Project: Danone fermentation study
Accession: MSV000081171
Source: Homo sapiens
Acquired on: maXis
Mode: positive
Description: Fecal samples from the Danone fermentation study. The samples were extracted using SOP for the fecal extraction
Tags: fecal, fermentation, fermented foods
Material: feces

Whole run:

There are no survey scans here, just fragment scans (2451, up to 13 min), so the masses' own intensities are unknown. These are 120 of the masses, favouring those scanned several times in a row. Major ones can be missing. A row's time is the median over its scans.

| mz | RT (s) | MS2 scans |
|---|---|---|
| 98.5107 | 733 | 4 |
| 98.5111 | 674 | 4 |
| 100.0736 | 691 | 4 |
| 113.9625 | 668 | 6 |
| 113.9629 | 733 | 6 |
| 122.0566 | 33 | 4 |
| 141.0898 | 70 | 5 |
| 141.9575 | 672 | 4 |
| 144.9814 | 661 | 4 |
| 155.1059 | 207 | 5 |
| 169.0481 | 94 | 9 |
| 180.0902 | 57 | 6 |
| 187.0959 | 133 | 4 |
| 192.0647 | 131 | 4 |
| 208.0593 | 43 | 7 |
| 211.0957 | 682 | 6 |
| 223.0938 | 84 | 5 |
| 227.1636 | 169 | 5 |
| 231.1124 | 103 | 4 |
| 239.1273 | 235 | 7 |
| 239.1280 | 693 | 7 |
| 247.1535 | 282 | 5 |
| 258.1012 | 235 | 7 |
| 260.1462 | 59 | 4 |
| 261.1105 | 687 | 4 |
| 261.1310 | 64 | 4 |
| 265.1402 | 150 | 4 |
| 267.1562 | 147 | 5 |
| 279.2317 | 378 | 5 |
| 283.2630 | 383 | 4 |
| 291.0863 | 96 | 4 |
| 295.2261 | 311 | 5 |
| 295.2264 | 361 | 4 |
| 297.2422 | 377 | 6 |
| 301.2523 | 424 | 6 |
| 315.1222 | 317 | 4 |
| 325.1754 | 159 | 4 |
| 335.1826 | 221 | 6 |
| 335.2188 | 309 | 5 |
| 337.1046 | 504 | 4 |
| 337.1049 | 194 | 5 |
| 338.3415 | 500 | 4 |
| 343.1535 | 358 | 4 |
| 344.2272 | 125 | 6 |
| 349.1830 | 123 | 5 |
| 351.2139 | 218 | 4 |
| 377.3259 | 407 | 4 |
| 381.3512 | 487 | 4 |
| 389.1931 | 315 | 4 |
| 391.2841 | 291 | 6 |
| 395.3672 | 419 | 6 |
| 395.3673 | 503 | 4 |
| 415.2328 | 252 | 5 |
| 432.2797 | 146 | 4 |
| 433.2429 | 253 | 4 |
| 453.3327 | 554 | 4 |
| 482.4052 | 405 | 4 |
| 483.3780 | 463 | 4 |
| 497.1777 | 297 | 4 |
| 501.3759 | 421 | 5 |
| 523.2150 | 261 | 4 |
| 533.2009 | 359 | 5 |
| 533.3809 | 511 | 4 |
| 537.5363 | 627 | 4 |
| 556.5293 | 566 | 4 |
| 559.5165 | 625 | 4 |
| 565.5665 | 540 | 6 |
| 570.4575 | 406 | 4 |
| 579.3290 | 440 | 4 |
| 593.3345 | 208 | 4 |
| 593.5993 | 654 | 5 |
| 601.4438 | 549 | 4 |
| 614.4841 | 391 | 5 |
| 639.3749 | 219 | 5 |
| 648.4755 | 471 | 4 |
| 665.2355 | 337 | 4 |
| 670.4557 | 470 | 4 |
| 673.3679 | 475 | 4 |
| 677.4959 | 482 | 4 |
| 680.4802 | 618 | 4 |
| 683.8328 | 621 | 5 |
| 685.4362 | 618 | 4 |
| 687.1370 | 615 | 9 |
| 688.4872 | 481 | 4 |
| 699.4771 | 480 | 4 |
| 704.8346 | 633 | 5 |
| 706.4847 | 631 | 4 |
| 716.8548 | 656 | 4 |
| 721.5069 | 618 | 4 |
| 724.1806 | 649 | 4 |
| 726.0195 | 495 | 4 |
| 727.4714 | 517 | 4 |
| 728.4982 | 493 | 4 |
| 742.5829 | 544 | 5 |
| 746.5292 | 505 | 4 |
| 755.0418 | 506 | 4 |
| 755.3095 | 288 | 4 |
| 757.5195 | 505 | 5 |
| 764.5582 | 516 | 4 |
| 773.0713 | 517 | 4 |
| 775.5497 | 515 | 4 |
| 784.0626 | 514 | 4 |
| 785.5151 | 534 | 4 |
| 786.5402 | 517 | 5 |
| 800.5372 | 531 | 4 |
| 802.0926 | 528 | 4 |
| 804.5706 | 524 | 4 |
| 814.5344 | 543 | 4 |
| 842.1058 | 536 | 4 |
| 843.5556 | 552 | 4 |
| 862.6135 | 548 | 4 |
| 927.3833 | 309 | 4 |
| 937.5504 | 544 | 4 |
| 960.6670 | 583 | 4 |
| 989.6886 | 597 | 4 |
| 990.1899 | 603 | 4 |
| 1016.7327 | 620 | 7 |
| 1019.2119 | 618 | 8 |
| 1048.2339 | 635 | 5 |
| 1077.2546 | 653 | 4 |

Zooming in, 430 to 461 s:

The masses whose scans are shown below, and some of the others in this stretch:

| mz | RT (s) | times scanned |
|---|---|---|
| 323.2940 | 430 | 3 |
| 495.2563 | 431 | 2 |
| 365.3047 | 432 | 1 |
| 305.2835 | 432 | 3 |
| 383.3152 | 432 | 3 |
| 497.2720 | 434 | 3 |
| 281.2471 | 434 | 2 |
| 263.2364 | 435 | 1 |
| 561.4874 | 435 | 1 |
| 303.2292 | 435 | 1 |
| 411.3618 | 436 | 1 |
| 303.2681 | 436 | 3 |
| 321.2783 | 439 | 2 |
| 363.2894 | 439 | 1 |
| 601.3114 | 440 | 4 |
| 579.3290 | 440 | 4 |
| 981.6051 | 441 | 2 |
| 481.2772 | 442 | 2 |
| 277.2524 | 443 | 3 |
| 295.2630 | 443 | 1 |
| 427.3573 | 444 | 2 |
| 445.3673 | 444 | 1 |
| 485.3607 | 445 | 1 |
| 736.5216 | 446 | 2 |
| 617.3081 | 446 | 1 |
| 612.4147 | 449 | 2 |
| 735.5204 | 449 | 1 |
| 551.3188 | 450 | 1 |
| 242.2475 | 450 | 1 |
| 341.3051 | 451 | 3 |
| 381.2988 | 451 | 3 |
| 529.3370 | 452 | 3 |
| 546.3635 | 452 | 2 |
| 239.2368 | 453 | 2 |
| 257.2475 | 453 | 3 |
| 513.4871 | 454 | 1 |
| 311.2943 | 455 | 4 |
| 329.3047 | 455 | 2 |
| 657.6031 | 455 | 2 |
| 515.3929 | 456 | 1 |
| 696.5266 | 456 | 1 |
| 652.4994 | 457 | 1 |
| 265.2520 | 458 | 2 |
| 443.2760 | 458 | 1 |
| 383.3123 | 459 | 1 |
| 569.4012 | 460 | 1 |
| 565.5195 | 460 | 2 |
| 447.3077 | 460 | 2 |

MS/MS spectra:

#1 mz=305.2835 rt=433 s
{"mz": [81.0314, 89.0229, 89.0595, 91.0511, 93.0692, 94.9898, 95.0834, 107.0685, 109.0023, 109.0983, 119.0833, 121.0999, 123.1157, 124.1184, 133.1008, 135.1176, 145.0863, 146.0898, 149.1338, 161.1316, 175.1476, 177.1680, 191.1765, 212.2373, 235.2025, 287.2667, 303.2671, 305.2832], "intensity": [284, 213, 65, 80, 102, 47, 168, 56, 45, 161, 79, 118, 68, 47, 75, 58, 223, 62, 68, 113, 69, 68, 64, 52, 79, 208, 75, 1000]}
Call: Composition C21H37O+; not identified further.

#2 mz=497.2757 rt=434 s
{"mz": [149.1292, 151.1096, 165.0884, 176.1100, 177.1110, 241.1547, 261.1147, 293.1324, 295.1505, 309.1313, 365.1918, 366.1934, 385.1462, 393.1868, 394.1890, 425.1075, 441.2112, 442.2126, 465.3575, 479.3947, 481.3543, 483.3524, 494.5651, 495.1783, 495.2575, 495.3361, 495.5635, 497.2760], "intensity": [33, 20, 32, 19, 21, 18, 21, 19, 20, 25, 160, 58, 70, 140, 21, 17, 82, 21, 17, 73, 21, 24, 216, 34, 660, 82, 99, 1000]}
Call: Ion formula probably C28H43NaO4P+. Another ion of the same compound would help confirm this. Some main peaks are unassigned, so the spectrum may be mixed.

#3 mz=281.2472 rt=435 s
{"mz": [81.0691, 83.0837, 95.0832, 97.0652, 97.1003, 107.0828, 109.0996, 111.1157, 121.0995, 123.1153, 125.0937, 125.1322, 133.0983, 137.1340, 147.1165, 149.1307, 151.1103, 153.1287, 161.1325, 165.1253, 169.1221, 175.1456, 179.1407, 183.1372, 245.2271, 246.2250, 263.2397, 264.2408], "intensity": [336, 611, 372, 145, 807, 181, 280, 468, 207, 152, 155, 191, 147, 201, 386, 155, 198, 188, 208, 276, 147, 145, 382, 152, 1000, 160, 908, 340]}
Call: Composition C18H33O2+; not identified further. A better scan would help confirm this.

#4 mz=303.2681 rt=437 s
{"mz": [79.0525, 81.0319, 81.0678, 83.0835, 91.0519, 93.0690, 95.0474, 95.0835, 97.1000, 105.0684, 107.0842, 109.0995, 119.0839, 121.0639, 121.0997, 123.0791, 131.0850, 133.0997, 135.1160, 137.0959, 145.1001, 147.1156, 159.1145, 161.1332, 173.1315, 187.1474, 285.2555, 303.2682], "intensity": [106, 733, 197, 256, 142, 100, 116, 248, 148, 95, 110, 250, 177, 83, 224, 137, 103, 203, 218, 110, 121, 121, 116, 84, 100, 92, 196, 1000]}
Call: Precursor loses H2O to 285.2555. Fragments with one fitting formula: 173.1315 C13H17+, 147.1156 C11H15+, 145.1001 C11H13+, 135.1160 C10H15+, 133.0997 C10H13+, 131.0850 C10H11+, 121.0997 C9H13+, 121.0639 C8H9O+, 119.0839 C9H11+, 107.0842 C8H11+, 105.0684 C8H9+, 97.1000 C7H13+, 93.0690 C7H9+. Formula: undetermined. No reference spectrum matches.

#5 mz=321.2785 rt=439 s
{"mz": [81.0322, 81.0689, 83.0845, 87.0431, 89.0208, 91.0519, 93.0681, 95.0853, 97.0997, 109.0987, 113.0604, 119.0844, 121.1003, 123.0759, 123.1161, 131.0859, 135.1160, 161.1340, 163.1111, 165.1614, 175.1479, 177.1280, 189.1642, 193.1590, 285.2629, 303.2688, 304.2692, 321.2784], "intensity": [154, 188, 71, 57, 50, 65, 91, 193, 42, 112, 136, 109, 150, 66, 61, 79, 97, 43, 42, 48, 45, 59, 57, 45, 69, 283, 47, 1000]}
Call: Fragments with one fitting formula: 163.1111 C11H15O+, 135.1160 C10H15+, 123.1161 C9H15+, 121.1003 C9H13+, 119.0844 C9H11+, 97.0997 C7H13+, 95.0853 C7H11+, 87.0431 C4H7O2+, 83.0845 C6H11+, 81.0689 C6H9+. Formula: undetermined. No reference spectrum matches.

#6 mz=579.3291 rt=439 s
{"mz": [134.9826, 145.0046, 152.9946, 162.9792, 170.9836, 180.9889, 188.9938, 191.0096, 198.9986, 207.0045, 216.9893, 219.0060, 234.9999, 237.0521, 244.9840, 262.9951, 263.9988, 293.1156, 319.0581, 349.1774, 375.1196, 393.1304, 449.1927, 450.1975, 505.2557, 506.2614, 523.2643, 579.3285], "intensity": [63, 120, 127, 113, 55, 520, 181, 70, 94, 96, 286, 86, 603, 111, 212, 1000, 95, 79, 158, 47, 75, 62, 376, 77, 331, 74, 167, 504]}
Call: Ion formula probably C28H52O10P+.

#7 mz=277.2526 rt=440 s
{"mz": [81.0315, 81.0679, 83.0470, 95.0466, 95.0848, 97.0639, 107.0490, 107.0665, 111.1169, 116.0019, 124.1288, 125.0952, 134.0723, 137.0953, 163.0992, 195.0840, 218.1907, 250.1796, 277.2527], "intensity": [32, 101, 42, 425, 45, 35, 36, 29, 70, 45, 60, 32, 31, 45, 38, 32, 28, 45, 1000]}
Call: Fragments with one fitting formula: 137.0953 C9H13O+, 125.0952 C8H13O+, 107.0490 C7H7O+, 95.0848 C7H11+. Formula: undetermined. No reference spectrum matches.

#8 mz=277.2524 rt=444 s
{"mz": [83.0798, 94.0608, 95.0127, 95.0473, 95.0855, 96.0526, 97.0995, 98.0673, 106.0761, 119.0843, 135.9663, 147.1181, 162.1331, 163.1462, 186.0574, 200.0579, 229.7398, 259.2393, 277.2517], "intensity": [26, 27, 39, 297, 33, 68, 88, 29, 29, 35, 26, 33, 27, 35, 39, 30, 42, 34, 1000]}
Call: Ion formula probably C19H33O+.

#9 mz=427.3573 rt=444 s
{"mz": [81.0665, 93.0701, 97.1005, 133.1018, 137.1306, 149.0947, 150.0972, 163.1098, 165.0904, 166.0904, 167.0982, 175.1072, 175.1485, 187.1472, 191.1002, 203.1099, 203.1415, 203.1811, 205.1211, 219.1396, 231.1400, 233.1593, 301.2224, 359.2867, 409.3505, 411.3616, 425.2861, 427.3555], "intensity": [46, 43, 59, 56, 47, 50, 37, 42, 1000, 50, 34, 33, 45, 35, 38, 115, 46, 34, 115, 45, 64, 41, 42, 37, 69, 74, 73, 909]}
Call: Likely formula C29H46O2 ([M+H]+, ion C29H47O2+). A better scan would help confirm this.
Peak assignments: 93.0701 = C7H9+; 97.1005 = C7H13+; 137.1306 = C10H17+; 149.0947 = C10H13O+; 163.1098 = C11H15O+; 165.0904 = C10H13O2+; 203.1415 = C14H19O+; 205.1211 = C13H17O2+; 427.3555 = precursor
Structure candidates for C29H46O2 [M+H]+, most likely first: CC(C)=CCCC(C)=CCCC(C)CCCC1(C)CCc2c(C)c(O)c(C)c(C)c2O1 0.28; Cc1c(C)c2c(c(C)c1O)CCC(C)(CCCC(C)CC=CC(C)C=CCC(C)C)O2 0.08; C=CC(C(C)CCC=C(C)CCCC(C)C)C1(C)CCc2c(C)c(O)c(C)c(C)c2O1 0.08; other 0.56

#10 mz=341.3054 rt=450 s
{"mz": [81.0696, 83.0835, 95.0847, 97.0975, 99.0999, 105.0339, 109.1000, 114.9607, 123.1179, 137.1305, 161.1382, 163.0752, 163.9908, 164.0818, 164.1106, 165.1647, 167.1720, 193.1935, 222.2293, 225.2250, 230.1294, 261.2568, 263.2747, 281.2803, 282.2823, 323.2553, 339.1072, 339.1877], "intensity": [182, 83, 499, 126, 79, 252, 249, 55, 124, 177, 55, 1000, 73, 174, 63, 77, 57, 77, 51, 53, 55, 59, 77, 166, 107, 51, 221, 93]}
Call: Composition C21H41O3+; not identified further.

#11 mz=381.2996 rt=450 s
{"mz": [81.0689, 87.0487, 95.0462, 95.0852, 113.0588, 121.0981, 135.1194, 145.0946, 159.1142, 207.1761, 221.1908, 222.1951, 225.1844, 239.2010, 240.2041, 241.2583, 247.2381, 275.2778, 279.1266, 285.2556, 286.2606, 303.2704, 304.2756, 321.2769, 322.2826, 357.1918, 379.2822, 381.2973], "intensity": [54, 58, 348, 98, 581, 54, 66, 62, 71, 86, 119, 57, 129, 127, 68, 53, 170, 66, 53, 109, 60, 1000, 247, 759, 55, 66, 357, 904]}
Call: Ion formula probably C23H41O4+.

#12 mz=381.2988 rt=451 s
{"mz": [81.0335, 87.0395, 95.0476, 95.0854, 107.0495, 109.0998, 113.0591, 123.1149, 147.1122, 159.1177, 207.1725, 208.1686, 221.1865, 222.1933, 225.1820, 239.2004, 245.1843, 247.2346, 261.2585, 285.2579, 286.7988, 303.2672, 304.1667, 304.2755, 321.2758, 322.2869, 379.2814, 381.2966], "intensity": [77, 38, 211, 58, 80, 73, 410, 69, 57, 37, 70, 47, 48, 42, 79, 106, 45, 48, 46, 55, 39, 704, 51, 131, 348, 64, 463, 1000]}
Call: Ion formula probably C23H41O4+.
Peak assignments: 81.0335 = C5H5O+; 95.0476 = C6H7O+; 95.0854 = C7H11+; 109.0998 = C8H13+; 113.0591 = C6H9O2+; 207.1725 = C14H23O+; 303.2672 = C21H35O+ (C2H6O3 lost); 321.2758 = C21H37O2+ (C2H4O2 lost); 381.2966 = precursor
Structure candidates for C23H40O4 [M+H]+, most likely first: Persin, CCCCCC=CCC=CCCCCCCCC(=O)CC(O)COC(C)=O 0.11; other 0.89

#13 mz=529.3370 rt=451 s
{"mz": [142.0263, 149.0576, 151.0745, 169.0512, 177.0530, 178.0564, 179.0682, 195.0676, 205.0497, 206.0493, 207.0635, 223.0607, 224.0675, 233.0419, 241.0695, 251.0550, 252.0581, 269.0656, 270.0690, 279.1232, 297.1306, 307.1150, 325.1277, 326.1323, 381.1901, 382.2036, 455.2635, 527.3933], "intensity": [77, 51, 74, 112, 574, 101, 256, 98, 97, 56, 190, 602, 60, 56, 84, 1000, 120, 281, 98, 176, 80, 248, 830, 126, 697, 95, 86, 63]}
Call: Ion formula probably C28H49O9+. A better scan would help confirm this.

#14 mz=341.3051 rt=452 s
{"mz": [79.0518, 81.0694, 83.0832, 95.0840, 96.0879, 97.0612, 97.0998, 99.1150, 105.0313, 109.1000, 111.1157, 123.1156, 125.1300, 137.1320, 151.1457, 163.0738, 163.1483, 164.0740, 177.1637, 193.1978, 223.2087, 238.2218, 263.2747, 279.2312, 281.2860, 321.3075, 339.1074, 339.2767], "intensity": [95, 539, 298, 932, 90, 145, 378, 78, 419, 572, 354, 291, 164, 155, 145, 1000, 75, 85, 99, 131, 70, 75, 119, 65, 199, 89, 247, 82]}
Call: Composition C21H41O3+; not identified further.
Peak assignments: 81.0694 = C6H9+; 95.0840 = C7H11+; 97.0998 = C7H13+; 109.1000 = C8H13+; 111.1157 = C8H15+; 123.1156 = C9H15+; 137.1320 = C10H17+; 279.2312 = C18H31O2+

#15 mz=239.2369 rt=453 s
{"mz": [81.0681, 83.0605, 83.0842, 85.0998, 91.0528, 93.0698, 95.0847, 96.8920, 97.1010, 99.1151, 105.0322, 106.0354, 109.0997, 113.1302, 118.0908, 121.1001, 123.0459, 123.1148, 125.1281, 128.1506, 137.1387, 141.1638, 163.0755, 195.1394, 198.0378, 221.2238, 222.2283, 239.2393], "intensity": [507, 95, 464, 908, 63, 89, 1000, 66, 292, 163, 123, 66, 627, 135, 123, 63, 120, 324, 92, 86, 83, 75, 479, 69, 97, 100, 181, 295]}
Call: Composition C16H31O+; not identified further. A better scan would help confirm this.
Peak assignments: 83.0842 = C6H11+; 85.0998 = C6H13+; 93.0698 = C7H9+; 95.0847 = C7H11+; 97.1010 = C7H13+; 99.1151 = C7H15+; 109.0997 = C8H13+; 121.1001 = C9H13+; 221.2238 = C16H29+ (H2O lost)
Structure candidates for C16H32O2 [M+H-H2O]+, most likely first: Palmitic acid, CCCCCCCCCCCCCCCC(=O)O 0.32; 2,3-dimethyltetradecanoic acid, CCCCCCCCCCCC(C)C(C)C(=O)O 0.06; other 0.62

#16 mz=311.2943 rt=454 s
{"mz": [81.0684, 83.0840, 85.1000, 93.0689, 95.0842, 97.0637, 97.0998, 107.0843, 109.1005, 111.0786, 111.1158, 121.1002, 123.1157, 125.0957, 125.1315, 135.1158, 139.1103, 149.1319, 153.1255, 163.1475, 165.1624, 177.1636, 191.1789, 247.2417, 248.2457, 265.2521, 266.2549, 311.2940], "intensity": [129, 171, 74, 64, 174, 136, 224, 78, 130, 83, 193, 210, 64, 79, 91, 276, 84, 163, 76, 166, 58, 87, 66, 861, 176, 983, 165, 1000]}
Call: Composition C20H39O2+; not identified further. Possibly formed in the source.

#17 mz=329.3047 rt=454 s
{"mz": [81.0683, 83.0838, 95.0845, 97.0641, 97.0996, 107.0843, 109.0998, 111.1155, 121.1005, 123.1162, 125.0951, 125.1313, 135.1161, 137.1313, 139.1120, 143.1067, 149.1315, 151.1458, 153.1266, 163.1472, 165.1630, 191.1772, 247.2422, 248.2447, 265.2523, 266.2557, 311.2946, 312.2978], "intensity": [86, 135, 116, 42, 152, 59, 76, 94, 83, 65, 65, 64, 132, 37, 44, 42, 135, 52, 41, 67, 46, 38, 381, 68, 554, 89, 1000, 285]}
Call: Composition C20H41O3+; not identified further. Another ion of the same compound would help confirm this.

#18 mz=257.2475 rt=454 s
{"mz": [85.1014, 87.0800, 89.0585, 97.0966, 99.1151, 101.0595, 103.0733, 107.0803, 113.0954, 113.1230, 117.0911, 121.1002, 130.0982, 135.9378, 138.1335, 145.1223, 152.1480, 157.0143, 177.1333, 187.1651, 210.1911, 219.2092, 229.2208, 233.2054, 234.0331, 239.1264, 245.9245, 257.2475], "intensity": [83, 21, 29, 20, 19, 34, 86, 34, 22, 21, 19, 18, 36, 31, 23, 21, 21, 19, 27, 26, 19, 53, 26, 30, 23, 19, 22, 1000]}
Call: Fragments with one fitting formula: 113.0954 C7H13O+, 101.0595 C5H9O2+, 89.0585 C4H9O2+, 87.0800 C5H11O+, 85.1014 C6H13+. Possible markers: 89.0585 (polyethylene glycol unit). Formula: undetermined. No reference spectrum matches.

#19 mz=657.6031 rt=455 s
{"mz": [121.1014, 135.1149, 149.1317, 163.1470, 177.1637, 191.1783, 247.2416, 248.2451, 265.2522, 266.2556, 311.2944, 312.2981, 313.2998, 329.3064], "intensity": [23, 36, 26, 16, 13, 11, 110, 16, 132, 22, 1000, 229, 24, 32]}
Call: Ion formula probably C40H81O6+. Another ion of the same compound would help confirm this.

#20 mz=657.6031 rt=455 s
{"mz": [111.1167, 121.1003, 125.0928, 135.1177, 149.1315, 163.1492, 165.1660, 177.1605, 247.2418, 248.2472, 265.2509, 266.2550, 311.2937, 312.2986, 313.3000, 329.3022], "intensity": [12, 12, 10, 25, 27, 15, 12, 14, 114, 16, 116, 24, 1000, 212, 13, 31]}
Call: Composition C40H81O6+; not identified further. Likely class: Fatty Acyls.
Peak assignments: 265.2509 = C18H33O+; 311.2937 = C20H39O2+

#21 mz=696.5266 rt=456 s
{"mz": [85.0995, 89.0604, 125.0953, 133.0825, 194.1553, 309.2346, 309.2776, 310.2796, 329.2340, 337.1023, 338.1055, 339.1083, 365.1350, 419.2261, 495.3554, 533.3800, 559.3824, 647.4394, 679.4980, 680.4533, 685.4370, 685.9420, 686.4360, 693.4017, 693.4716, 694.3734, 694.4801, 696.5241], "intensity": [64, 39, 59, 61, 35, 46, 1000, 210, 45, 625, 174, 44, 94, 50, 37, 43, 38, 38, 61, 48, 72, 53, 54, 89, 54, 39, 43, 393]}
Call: Ion formula probably C36H74NO11+. A better scan would help confirm this.

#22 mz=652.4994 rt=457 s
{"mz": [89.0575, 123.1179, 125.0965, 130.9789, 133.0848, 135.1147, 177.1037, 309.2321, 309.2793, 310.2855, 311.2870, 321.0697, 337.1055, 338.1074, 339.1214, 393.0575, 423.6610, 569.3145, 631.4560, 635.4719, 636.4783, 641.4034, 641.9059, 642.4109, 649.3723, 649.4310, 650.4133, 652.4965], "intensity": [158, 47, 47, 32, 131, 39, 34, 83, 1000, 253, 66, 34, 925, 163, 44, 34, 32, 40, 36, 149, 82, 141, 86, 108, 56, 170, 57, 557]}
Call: Composition C34H70NO10+; not identified further.

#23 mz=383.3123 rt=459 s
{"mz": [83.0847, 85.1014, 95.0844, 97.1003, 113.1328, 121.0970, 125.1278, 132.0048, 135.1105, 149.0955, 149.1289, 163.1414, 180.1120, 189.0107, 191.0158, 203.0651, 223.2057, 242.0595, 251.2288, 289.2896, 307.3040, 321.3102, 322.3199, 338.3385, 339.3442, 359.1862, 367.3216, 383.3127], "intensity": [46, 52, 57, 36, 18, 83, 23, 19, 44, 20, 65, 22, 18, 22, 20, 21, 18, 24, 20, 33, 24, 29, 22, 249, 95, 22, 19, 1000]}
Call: Fragments with one fitting formula: 149.0955 C10H13O+, 97.1003 C7H13+, 95.0844 C7H11+, 83.0847 C6H11+. Formula: undetermined. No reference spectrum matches.

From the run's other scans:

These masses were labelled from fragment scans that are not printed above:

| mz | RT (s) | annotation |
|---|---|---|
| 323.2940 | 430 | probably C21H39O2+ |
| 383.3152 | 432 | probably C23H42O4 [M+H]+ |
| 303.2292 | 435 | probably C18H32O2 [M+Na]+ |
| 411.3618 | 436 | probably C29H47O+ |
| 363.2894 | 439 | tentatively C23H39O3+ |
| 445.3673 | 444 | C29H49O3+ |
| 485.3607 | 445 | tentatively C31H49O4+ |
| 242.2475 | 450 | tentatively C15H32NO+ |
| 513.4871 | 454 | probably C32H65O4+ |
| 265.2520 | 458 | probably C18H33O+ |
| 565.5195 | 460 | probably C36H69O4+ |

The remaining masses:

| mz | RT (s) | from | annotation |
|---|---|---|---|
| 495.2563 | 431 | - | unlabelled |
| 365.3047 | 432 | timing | probably [M+H-H2O]+ of the molecule that gives 383.3152 (C23H42O4) |
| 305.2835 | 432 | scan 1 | probably C21H37O+ |
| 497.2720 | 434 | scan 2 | tentatively C28H43NaO4P+ (the spectrum may be mixed) |
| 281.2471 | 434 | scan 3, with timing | probably [M+H]+ of the molecule that gives 303.2292 (C18H32O2) |
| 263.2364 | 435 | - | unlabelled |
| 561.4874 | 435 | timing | probably [2M+H]+ of the molecule that gives 303.2292 (C18H32O2) |
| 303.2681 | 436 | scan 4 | unlabelled |
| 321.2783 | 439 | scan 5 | unlabelled |
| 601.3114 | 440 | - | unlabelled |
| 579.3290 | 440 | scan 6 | tentatively C28H52O10P+ |
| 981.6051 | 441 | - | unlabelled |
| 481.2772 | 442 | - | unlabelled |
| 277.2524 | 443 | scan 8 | tentatively C19H33O+ |
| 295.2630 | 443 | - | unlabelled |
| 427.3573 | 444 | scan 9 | probably C29H46O2 [M+H]+ |
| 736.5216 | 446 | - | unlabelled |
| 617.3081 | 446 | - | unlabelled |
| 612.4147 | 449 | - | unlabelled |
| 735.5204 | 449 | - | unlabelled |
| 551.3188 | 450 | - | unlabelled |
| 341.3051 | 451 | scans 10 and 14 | probably C21H41O3+ |
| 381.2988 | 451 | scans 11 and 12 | tentatively C23H41O4+ |
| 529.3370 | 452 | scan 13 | tentatively C28H49O9+ |
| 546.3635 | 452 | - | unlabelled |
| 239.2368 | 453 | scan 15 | probably C16H31O+ |
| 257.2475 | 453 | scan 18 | unlabelled |
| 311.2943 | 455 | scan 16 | probably C20H39O2+ |
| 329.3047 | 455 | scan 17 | probably C20H41O3+ |
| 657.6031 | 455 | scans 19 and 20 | tentatively C40H81O6+ |
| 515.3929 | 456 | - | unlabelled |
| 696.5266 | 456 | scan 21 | tentatively C36H74NO11+ |
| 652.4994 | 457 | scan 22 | probably C34H70NO10+ |
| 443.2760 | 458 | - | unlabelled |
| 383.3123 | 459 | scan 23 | unlabelled |
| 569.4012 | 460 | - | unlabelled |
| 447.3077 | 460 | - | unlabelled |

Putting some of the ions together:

- At 432 s, 2 masses probably come from one molecule, C23H42O4: 383.3152 [M+H]+ and 365.3047 [M+H-H2O]+.
- At 435 s, 3 masses probably come from one molecule, C18H32O2: 303.2292 [M+Na]+, 281.2471 [M+H]+ and 561.4874 [2M+H]+.